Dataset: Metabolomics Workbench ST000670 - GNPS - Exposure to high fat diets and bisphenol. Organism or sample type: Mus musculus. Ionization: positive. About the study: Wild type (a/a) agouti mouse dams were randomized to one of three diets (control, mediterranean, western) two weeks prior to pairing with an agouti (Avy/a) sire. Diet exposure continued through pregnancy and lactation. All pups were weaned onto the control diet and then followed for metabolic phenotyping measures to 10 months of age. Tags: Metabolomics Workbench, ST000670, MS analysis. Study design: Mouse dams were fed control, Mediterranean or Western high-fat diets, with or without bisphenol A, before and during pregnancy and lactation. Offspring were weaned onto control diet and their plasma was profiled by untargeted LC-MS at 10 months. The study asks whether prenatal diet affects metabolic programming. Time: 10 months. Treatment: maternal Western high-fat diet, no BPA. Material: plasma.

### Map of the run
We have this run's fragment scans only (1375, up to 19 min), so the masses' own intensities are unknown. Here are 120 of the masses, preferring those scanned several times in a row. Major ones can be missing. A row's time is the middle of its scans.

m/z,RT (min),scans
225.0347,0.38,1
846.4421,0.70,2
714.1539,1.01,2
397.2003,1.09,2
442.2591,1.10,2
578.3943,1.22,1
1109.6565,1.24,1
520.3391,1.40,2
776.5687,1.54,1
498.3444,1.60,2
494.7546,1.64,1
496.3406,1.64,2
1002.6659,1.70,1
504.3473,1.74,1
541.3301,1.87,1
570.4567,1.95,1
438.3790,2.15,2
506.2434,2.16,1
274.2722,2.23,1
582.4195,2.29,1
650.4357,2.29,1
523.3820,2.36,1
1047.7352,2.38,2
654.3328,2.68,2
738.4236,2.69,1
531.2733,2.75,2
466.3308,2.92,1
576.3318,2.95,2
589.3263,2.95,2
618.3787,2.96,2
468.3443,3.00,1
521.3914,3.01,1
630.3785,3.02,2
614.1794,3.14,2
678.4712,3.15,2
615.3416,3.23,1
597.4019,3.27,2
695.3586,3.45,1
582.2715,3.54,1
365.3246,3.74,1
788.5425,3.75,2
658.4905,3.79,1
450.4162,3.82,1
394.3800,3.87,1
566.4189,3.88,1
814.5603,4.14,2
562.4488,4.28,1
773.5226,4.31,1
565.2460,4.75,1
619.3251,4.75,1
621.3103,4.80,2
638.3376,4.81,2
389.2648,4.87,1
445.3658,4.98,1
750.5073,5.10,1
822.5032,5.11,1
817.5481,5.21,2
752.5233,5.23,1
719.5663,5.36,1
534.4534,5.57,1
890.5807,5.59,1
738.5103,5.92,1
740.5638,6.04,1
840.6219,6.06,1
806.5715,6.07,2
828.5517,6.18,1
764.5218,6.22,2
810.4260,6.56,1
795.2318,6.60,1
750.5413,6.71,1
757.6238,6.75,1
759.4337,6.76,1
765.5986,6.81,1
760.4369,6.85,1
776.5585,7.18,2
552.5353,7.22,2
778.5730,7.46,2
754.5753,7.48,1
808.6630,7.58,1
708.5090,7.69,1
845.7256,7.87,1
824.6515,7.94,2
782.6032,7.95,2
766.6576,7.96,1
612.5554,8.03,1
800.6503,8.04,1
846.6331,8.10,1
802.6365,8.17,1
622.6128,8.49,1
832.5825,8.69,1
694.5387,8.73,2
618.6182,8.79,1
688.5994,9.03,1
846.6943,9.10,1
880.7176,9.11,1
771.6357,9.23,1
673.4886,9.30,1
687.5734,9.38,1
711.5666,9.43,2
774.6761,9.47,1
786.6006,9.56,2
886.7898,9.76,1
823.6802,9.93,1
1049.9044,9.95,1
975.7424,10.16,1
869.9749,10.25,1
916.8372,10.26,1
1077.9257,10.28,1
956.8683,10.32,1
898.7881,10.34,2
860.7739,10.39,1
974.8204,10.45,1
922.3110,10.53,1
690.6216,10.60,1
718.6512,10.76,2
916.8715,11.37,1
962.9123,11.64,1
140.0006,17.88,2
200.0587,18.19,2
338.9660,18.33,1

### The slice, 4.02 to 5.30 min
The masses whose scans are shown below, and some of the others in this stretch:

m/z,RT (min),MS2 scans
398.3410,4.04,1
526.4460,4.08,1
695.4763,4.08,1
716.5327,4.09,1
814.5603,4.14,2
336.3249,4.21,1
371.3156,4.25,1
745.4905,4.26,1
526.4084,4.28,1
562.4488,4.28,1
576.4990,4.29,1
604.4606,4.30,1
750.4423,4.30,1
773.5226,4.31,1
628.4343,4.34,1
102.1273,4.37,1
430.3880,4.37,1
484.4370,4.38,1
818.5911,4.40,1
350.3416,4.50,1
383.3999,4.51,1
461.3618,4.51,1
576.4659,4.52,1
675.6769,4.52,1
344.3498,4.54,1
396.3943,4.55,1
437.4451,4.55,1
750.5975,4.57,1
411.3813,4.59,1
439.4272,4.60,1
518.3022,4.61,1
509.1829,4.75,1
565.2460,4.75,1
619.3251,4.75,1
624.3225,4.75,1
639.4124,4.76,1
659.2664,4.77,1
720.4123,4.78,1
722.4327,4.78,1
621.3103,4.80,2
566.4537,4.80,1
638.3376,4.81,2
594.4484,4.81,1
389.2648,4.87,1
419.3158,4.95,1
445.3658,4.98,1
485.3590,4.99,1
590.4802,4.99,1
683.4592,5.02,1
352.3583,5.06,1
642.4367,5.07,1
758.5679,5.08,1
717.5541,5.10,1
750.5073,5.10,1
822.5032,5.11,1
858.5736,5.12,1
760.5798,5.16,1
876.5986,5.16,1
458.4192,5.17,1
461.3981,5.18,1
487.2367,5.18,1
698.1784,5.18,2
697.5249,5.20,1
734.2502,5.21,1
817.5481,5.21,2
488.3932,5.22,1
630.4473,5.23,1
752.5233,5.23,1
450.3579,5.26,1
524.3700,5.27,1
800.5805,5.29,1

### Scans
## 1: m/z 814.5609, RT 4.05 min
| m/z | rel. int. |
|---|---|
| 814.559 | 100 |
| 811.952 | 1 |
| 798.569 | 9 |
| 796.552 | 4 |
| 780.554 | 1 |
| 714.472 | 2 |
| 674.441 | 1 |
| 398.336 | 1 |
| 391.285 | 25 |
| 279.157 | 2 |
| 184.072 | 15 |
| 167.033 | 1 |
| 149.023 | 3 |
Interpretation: Tentative composition C44H81NO10P+. (p = 0.58).
Peak assignments:
  149.023: C8H5O3+
  167.033: C8H7O4+
  184.072: C5H15NO4P+
  279.157: C16H23O4+
  391.285: C24H39O4+
  714.472: C38H69NO9P+ (C6H12O lost)
  796.552: C44H79NO9P+ (H2O lost)
  814.559: precursor

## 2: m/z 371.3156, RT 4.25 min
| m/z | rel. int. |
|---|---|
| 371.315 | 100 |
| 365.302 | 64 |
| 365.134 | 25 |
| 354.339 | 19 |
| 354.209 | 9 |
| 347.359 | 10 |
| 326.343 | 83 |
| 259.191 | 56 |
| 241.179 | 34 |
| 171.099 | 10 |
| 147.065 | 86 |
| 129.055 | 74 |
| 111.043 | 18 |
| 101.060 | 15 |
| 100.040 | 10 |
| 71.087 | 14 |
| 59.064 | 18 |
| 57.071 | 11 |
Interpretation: C22H43O4+; most likely C22H42O4 as [M+H]+. No structure assigned. (p = 0.95).
Peak assignments:
  57.071: C4H9+
  71.087: C5H11+
  101.060: C5H9O2+
  111.043: C6H7O2+
  129.055: C6H9O3+
  147.065: C6H11O4+
  241.179: C14H25O3+ (C8H18O lost)
  259.191: C14H27O4+ (C8H16 lost)
  371.315: precursor

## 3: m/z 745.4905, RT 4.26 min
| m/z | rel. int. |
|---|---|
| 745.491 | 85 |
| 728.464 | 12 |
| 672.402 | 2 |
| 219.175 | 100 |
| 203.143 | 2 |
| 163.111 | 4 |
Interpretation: [M+NH4]+ of C44H61N3O6; best candidate, uncertain: CC(C)(C)c1cc(Cn2c(=O)n(Cc3cc(C(C)(C)C)c(O)c(C(C)(C)C)c3)c(=O)n(Cc3cc(C(C)(C)C)c(O)c(C(C)(C)C)c3)c2=O)ccc1O. (p = 0.67).
Peak assignments:
  163.111: C11H15O+
  219.175: C15H23O+
  728.464: C44H62N3O6+ (NH3 lost)
  745.491: precursor
Chance of each structure for C44H61N3O6 [M+NH4]+:
  67% CC(C)(C)c1cc(Cn2c(=O)n(Cc3cc(C(C)(C)C)c(O)c(C(C)(C)C)c3)c(=O)n(Cc3cc(C(C)(C)C)c(O)c(C(C)(C)C)c3)c2=O)ccc1O
  33% none of these

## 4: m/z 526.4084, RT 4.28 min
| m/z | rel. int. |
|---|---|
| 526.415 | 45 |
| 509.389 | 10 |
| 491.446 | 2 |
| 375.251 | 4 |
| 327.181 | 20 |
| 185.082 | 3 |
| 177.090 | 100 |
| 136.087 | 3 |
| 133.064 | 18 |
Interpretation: Tentative composition C28H57NNaO6+. This ion alone may not settle the call. (p = 0.59)

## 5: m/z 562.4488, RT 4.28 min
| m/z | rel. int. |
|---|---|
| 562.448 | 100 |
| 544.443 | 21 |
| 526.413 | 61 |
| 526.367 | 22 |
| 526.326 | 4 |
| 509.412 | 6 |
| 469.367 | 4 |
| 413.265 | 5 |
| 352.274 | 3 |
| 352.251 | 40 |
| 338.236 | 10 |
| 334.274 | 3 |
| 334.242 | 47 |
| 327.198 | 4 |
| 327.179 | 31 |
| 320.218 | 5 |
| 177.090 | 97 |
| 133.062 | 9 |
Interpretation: C31H64NO5S+; most likely C31H63NO5S as [M+H]+. No structure assigned. A better scan would help confirm this. (p = 0.92).
Peak assignments:
  177.090: C11H13O2+
  334.242: C17H36NO3S+
  338.236: C16H36NO4S+
  352.251: C17H38NO4S+
  469.367: C28H53O3S+
  544.443: C31H62NO4S+ (H2O lost)
  562.448: precursor
Chance of each structure for C31H63NO5S [M+H]+:
  23% 3-hydroxy-2-(tetradecanoylamino)heptadecane-1-sulfonic acid, CCCCCCCCCCCCCCC(O)C(CS(=O)(=O)O)NC(=O)CCCCCCCCCCCCC
  14% 3-hydroxy-2-(pentadecanoylamino)hexadecane-1-sulfonic acid, CCCCCCCCCCCCCCC(=O)NC(CS(=O)(=O)O)C(O)CCCCCCCCCCCCC
  63% none of these

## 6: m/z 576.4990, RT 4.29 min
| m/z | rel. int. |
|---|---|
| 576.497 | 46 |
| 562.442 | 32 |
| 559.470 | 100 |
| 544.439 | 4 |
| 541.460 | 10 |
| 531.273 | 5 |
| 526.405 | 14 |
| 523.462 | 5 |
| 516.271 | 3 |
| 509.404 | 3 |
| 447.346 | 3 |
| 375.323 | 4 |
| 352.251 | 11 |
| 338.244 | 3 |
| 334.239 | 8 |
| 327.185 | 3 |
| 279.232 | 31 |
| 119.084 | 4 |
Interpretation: Tentative composition C36H66NO4+. (p = 0.80).
Peak assignments:
  279.232: C18H31O2+
  334.239: C20H32NO3+
  541.460: C36H61O3+ (H2O + NH3 lost)
  559.470: C36H63O4+ (NH3 lost)
  576.497: precursor

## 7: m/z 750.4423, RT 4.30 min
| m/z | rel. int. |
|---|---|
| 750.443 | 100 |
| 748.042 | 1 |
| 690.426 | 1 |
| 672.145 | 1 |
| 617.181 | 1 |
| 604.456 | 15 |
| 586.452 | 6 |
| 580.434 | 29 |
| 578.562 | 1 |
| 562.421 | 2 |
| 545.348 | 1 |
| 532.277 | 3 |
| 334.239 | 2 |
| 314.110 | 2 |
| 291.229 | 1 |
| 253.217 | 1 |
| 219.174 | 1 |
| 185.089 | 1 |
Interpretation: Comes out with scan 3, and the two masses fit one molecule, C44H61N3O6, as [M+NH4]+ there and [M+Na]+ here. [M+Na]+ of C44H61N3O6; best candidate, uncertain: CC(C)(C)c1cc(Cn2c(=O)n(Cc3cc(C(C)(C)C)c(O)c(C(C)(C)C)c3)c(=O)n(Cc3cc(C(C)(C)C)c(O)c(C(C)(C)C)c3)c2=O)ccc1O. This ion alone may not settle the call. (p = 0.53).
Peak assignments:
  314.110: C14H17N3NaO4+
  334.239: C20H32NO3+
  604.456: C40H59N3Na+ (C4H2O6 lost)
  750.443: precursor

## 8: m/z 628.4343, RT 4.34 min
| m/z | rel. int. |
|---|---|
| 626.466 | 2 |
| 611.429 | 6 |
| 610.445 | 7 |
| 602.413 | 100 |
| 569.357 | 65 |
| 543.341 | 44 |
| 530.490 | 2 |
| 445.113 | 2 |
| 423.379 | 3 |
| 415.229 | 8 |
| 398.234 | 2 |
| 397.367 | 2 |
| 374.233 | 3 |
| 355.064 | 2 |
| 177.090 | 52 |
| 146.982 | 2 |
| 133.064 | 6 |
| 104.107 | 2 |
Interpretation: Likely the lipid PC O-24:1 (C32H64NO7P, [M+Na]+). A better scan would help confirm this. (p = 0.71).
Peak assignments:
  133.064: C9H9O+
  543.341: C27H53NaO7P+ (C5H11N lost)
  569.357: C29H55NaO7P+ (C3H9N lost)

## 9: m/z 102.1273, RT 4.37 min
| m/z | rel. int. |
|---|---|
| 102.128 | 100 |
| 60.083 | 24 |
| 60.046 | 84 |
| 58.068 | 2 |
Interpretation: Tentative composition C6H16N+.

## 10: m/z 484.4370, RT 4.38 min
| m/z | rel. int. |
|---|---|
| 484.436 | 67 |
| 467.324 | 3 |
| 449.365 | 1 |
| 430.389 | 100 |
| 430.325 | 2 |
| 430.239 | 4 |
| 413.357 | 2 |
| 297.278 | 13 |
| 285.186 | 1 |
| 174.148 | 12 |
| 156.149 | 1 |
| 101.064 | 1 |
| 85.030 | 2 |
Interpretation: Ranked ion formulas (unconfirmed): C29H58NO4+ 0.74. Top candidate: [M+H]+ of C29H57NO4. Assuming C29H58NO4+: peaks explained: 430.389 C25H52NO4+, 297.278 C19H37O2+, 174.148 C9H20NO2+.

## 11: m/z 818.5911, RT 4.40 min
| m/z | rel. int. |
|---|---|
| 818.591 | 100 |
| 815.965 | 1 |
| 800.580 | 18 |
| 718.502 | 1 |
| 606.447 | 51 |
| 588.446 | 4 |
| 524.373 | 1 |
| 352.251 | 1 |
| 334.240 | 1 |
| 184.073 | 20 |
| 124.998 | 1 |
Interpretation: C44H85NO10P+; most likely C44H84NO10P as [M+H]+. No structure assigned. (p = 0.73). Likely class: Glycerophospholipids.
Peak assignments:
  184.073: C5H15NO4P+
  606.447: C32H65NO7P+
  800.580: C44H83NO9P+ (H2O lost)
  818.591: precursor
Chance of each structure for C44H84NO10P [M+H]+:
  7% CCCCCCCCCCCCCCCCOCC(COP(=O)([O-])OCC[N+](C)(C)C)OC(=O)CCCC=CCC1C(O)CC(O)C1C=CC(O)CCCCC
  4% CCCCCCCCCCCCCCC=COC(COC(=O)CCCCCCC1C(O)CC(O)C1C=CC(O)CCCCC)COP(=O)([O-])OCC[N+](C)(C)C
  89% none of these

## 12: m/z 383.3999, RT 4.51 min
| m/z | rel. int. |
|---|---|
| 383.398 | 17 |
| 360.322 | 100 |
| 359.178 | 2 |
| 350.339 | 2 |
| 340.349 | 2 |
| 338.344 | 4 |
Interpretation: Composition C24H51N2O+; not identified further. A better scan would help confirm this. Much of the strong signal is not assigned to this ion.

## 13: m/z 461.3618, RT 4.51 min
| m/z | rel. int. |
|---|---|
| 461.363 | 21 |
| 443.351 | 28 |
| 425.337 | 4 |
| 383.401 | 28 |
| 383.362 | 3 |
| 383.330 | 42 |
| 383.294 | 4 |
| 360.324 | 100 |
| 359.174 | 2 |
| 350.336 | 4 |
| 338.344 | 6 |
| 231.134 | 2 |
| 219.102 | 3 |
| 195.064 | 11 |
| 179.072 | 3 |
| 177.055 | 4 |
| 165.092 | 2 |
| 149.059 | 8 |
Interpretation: Tentative composition C29H49O4+. (p = 0.60).
Peak assignments:
  149.059: C9H9O2+
  177.055: C10H9O3+
  195.064: C10H11O4+
  383.330: C27H43O+ (C2H6O3 lost)
  425.337: C29H45O2+ (2 H2O lost)
  443.351: C29H47O3+ (H2O lost)
  461.363: precursor
Chance of each structure for C29H48O4 [M+H]+:
  14% CC(=O)OC1CCC2(C)C3CCC4(C)C(C(C)CCCC(C)C)CCC4C3CC(=O)C2(O)C1
  11% CC(=O)OC1CC2C3CCC(C(C)CCCC(C)C)C3(C)CCC2C2(C)CCC(=O)CC12O
  5% CC(=O)OC1CCC2(C)C3CCC4(C)C(C(C)CCCC(C)C)CCC4C3C(=O)CC2(O)C1
  70% none of these

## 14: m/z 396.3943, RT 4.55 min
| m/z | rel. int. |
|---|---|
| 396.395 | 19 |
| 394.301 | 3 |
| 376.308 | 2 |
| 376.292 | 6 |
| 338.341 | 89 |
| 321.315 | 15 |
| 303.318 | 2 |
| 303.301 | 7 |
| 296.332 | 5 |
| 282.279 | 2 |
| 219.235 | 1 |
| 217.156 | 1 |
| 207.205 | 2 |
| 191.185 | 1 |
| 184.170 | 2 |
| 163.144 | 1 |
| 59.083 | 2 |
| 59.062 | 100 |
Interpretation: Tentative composition C24H50N3O+. This ion alone may not settle the call. (p = 0.60).
Peak assignments:
  296.332: C20H42N+ (C4H8N2O lost)
  321.315: C22H41O+ (C2H9N3 lost)
  338.341: C22H44NO+ (C2H6N2 lost)
  396.395: precursor

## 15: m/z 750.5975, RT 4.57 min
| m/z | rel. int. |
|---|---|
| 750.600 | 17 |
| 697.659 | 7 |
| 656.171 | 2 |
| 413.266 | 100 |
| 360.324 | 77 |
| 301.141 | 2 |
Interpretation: Ranked ion formulas (unconfirmed): C41H85NO8P+ 0.26.

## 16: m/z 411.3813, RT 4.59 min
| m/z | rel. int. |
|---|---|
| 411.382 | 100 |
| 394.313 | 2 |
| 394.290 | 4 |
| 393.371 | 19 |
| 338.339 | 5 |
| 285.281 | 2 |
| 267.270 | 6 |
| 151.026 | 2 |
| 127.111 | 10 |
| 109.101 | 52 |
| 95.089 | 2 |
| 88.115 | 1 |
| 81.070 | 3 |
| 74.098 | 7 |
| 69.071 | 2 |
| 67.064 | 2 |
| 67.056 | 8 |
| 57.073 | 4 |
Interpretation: Tentative composition C26H51O3+. A better scan would help confirm this. (p = 0.87).
Peak assignments:
  81.070: C6H9+
  109.101: C8H13+
  127.111: C8H15O+
  393.371: C26H49O2+ (H2O lost)
  411.382: precursor

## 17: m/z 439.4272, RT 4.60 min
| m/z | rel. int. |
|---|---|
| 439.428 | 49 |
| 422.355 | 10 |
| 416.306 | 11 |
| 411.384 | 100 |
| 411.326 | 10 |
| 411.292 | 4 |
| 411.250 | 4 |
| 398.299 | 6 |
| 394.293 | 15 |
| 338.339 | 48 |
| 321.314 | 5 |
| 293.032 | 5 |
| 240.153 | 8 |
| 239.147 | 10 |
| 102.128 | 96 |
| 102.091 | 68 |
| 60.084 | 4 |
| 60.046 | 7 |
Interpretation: Fragments with one fitting formula: 102.128 C6H16N+, 60.046 C2H6NO+.

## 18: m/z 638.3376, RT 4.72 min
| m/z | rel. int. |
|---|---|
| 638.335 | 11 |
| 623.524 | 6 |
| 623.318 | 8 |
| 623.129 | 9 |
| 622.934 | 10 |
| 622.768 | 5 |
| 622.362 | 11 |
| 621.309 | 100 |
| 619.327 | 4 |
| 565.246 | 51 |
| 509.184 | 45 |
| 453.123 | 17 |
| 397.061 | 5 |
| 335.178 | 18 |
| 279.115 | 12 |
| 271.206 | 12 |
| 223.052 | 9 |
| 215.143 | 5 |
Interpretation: Tentative composition C33H54NO7P2+. (p = 0.59).
Peak assignments:
  215.143: C15H19O+
  223.052: C11H12O3P+
  271.206: C19H27O+
  397.061: C17H19O7P2+
  453.123: C21H27O7P2+ (C12H27N lost)
  509.184: C25H35O7P2+ (C8H19N lost)
  565.246: C29H43O7P2+ (C4H11N lost)
  621.309: C33H51O7P2+ (NH3 lost)
  638.335: precursor
Chance of each structure for C33H50O7P2 [M+NH4]+:
  39% CC(C)(C)c1ccc(OP2OCC3(CO2)COP(=O)(Oc2ccc(C(C)(C)C)cc2C(C)(C)C)OC3)c(C(C)(C)C)c1
  61% none of these

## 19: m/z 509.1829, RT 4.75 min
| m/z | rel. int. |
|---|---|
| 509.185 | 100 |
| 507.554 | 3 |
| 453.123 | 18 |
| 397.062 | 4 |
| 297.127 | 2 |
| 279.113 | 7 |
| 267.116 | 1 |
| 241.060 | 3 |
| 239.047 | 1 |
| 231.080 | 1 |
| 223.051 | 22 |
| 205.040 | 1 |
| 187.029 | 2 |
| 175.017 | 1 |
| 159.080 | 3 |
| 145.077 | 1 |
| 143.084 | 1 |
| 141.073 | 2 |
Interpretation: Likely metal adduct ion. (p = 0.66)

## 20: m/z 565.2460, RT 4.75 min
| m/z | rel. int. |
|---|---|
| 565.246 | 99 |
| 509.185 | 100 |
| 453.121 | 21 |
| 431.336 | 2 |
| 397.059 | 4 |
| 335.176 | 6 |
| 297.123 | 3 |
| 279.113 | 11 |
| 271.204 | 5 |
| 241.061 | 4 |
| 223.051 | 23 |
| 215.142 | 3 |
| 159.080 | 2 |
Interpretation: Tentative composition C29H43O7P2+. (p = 0.58).
Peak assignments:
  271.204: C19H27O+
  397.059: C17H19O7P2+ (C12H24 lost)
  453.121: C21H27O7P2+ (C8H16 lost)
  509.185: C25H35O7P2+ (C4H8 lost)
  565.246: precursor

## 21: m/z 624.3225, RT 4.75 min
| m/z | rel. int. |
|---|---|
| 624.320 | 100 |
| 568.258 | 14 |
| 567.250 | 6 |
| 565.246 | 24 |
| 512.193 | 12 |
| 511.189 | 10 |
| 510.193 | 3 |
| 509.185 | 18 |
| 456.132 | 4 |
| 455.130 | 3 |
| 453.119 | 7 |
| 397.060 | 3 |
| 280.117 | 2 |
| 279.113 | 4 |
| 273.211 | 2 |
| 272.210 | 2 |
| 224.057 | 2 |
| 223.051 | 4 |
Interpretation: Neutral losses: C4H8 to 568.258, C3H9N to 565.246.

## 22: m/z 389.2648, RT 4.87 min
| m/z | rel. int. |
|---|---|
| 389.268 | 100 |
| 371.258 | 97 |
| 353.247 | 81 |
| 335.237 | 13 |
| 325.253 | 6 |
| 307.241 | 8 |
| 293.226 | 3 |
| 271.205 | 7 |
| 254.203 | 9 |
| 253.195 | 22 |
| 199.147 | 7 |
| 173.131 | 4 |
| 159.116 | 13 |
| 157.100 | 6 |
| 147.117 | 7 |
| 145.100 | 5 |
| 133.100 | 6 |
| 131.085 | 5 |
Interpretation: Composition C24H37O4+; not identified further. (p = 1.00).
Peak assignments:
  131.085: C10H11+
  133.100: C10H13+
  145.100: C11H13+
  147.117: C11H15+
  157.100: C12H13+
  159.116: C12H15+
  199.147: C15H19+ (C9H18O4 lost)
  253.195: C19H25+ (C5H12O4 lost)
  271.205: C19H27O+ (C5H10O3 lost)
  307.241: C23H31+
  325.253: C23H33O+ (CH2O2 + H2O lost)
  335.237: C24H31O+ (3 H2O lost)
  353.247: C24H33O2+ (2 H2O lost)
  371.258: C24H35O3+ (H2O lost)
  389.268: precursor

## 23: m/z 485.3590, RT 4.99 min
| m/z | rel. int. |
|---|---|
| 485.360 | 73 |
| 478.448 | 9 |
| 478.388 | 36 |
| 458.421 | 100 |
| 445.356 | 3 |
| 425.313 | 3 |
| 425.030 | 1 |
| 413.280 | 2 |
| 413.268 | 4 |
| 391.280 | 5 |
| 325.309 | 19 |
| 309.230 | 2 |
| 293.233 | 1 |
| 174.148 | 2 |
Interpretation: Tentative composition C29H50NaO4+. This ion alone may not settle the call. Much of the strong signal is not assigned to this ion.

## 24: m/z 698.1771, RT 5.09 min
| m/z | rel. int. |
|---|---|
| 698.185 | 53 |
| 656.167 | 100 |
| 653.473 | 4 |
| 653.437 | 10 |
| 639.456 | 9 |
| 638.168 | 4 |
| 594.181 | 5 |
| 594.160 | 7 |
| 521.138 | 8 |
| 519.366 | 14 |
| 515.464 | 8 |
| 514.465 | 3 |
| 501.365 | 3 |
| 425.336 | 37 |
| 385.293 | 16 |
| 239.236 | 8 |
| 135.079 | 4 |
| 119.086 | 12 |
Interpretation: Neutral losses: C2H2O to 656.167. Fragments with one fitting formula: 119.086 C9H11+.

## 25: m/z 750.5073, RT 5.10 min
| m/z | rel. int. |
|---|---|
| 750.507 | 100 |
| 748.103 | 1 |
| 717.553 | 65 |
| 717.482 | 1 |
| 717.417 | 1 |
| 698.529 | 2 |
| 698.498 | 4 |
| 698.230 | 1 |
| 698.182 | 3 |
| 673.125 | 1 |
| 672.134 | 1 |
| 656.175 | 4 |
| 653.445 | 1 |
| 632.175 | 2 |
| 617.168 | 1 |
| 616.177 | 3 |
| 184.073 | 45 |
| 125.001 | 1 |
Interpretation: [M+H]+ of PC 34:6, C42H72NO8P (rule-based lipid annotation).
Peak assignments:
  184.073: C5H15NO4P+
  750.507: precursor

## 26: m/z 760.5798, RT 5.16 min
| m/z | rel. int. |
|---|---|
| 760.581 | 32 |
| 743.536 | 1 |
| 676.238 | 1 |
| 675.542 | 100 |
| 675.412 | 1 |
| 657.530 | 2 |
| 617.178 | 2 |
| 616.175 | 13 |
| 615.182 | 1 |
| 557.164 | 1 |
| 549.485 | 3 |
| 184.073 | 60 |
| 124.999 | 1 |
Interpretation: C42H83NO8P+; most likely C42H82NO8P as [M+H]+. No structure assigned.

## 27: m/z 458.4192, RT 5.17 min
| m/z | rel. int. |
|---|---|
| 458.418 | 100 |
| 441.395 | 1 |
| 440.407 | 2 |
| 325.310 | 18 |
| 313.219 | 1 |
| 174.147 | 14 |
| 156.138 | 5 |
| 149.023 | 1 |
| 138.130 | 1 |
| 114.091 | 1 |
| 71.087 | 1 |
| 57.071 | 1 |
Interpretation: Composition C27H56NO4+; not identified further. (p = 0.99).
Peak assignments:
  57.071: C4H9+
  156.138: C9H18NO+
  174.147: C9H20NO2+
  325.310: C21H41O2+ (C6H15NO2 lost)
  440.407: C27H54NO3+ (H2O lost)
  441.395: C27H53O4+ (NH3 lost)
  458.418: precursor

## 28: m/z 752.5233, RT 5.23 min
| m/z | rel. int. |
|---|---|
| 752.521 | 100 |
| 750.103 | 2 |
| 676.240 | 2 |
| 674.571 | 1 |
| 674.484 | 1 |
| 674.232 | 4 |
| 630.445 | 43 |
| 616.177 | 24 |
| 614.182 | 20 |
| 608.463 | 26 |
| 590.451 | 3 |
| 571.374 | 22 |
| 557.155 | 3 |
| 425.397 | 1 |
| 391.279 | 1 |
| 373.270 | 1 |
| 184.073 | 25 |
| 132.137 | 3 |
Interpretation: PC 34:5, C42H74NO8P, [M+H]+; phosphatidylcholine by its class-specific fragments. Sum composition; the individual chains are not resolved.
Peak assignments:
  184.073: C5H15NO4P+
  571.374: C31H56O7P+ (C11H19NO lost)
  752.521: precursor

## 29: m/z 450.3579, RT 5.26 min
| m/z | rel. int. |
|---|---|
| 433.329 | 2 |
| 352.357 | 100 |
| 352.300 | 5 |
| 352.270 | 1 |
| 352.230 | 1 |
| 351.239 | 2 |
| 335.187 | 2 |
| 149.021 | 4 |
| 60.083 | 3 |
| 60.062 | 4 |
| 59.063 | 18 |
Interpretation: Ranked ion formulas (unconfirmed): C27H48NO4+ 0.50. Assuming C27H48NO4+: fragments: 352.357 C23H46NO+, 352.300 C25H38N+.

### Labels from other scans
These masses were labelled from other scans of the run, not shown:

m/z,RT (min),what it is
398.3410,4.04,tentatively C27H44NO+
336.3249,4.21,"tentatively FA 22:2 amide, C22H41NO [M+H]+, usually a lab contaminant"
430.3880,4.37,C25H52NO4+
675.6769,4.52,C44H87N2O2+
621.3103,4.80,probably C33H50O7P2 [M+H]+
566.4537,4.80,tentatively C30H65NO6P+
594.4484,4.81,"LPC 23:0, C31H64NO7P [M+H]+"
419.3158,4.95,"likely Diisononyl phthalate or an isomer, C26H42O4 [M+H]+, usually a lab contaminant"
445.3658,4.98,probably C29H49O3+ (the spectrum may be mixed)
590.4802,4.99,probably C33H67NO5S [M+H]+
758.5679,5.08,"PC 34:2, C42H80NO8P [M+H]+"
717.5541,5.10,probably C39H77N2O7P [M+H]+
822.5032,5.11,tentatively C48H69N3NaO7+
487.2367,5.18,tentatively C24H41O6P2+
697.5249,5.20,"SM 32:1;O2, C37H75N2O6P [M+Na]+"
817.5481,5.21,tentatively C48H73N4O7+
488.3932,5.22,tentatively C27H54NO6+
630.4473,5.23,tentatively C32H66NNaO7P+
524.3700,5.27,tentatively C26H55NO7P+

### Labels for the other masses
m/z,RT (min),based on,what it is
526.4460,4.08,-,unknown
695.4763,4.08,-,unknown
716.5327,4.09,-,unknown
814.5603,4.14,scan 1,tentatively C44H81NO10P+
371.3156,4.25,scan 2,probably C22H42O4 [M+H]+
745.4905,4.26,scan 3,"tentatively CC(C)(C)c1cc(Cn2c(=O)n(Cc3cc(C(C)(C)C)c(O)c(C(C)(C)C)c3)c(=O)n(Cc3cc(C(C)(C)C)c(O)c(C(C)(C)C)c3)c2=O)ccc1O, C44H61N3O6 [M+NH4]+, usually a lab contaminant"
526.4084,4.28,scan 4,tentatively C28H57NNaO6+
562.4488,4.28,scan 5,probably C31H63NO5S [M+H]+
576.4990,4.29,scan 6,tentatively C36H66NO4+
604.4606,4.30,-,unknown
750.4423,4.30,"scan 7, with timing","probably [M+Na]+ of the molecule that gives 745.4905 (C44H61N3O6), usually a lab contaminant"
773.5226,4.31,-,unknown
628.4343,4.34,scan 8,"likely PC O-24:1, C32H64NO7P [M+Na]+"
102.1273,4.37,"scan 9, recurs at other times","tentatively C6H16N+ (perhaps background, or a peak's tail)"
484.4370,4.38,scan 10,unknown
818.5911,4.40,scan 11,probably C44H84NO10P [M+H]+
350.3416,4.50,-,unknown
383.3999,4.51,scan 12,probably C24H51N2O+ (the spectrum may be mixed)
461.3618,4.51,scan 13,tentatively C29H49O4+
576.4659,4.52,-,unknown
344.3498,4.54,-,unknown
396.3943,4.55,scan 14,tentatively C24H50N3O+
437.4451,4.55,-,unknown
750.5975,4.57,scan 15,unknown
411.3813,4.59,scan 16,tentatively C26H51O3+
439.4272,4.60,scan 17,unknown
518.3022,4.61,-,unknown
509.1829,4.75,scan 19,probably a metal adduct ion
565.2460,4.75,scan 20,tentatively C29H43O7P2+
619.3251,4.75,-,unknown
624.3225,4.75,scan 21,unknown
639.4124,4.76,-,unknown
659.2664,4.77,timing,probably [M+K]+ of the molecule that gives 621.3103 (C33H50O7P2)
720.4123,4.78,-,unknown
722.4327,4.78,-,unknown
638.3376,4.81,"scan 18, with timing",probably [M+NH4]+ of the molecule that gives 621.3103 (C33H50O7P2)
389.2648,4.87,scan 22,C24H37O4+
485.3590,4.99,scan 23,tentatively C29H50NaO4+ (the spectrum may be mixed)
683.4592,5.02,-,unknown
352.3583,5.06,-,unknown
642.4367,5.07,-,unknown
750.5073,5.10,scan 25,"PC 34:6, C42H72NO8P [M+H]+"
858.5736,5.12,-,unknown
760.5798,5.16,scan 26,probably C42H82NO8P [M+H]+
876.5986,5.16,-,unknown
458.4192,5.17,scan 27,C27H56NO4+
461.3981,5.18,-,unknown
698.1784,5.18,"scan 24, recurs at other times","unknown (perhaps background, or a peak's tail)"
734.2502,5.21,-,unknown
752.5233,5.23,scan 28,"PC 34:5, C42H74NO8P [M+H]+"
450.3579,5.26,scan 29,unknown
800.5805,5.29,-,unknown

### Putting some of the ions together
- At 4.26 min, 2 masses probably come from one molecule, tentatively CC(C)(C)c1cc(Cn2c(=O)n(Cc3cc(C(C)(C)C)c(O)c(C(C)(C)C)c3)c(=O)n(Cc3cc(C(C)(C)C)c(O)c(C(C)(C)C)c3)c2=O)ccc1O (C44H61N3O6), usually a lab contaminant: 745.4905 [M+NH4]+ and 750.4423 [M+Na]+.
- At 4.80 min, 3 masses probably come from one molecule, C33H50O7P2: 621.3103 [M+H]+, 638.3376 [M+NH4]+ and 659.2664 [M+K]+.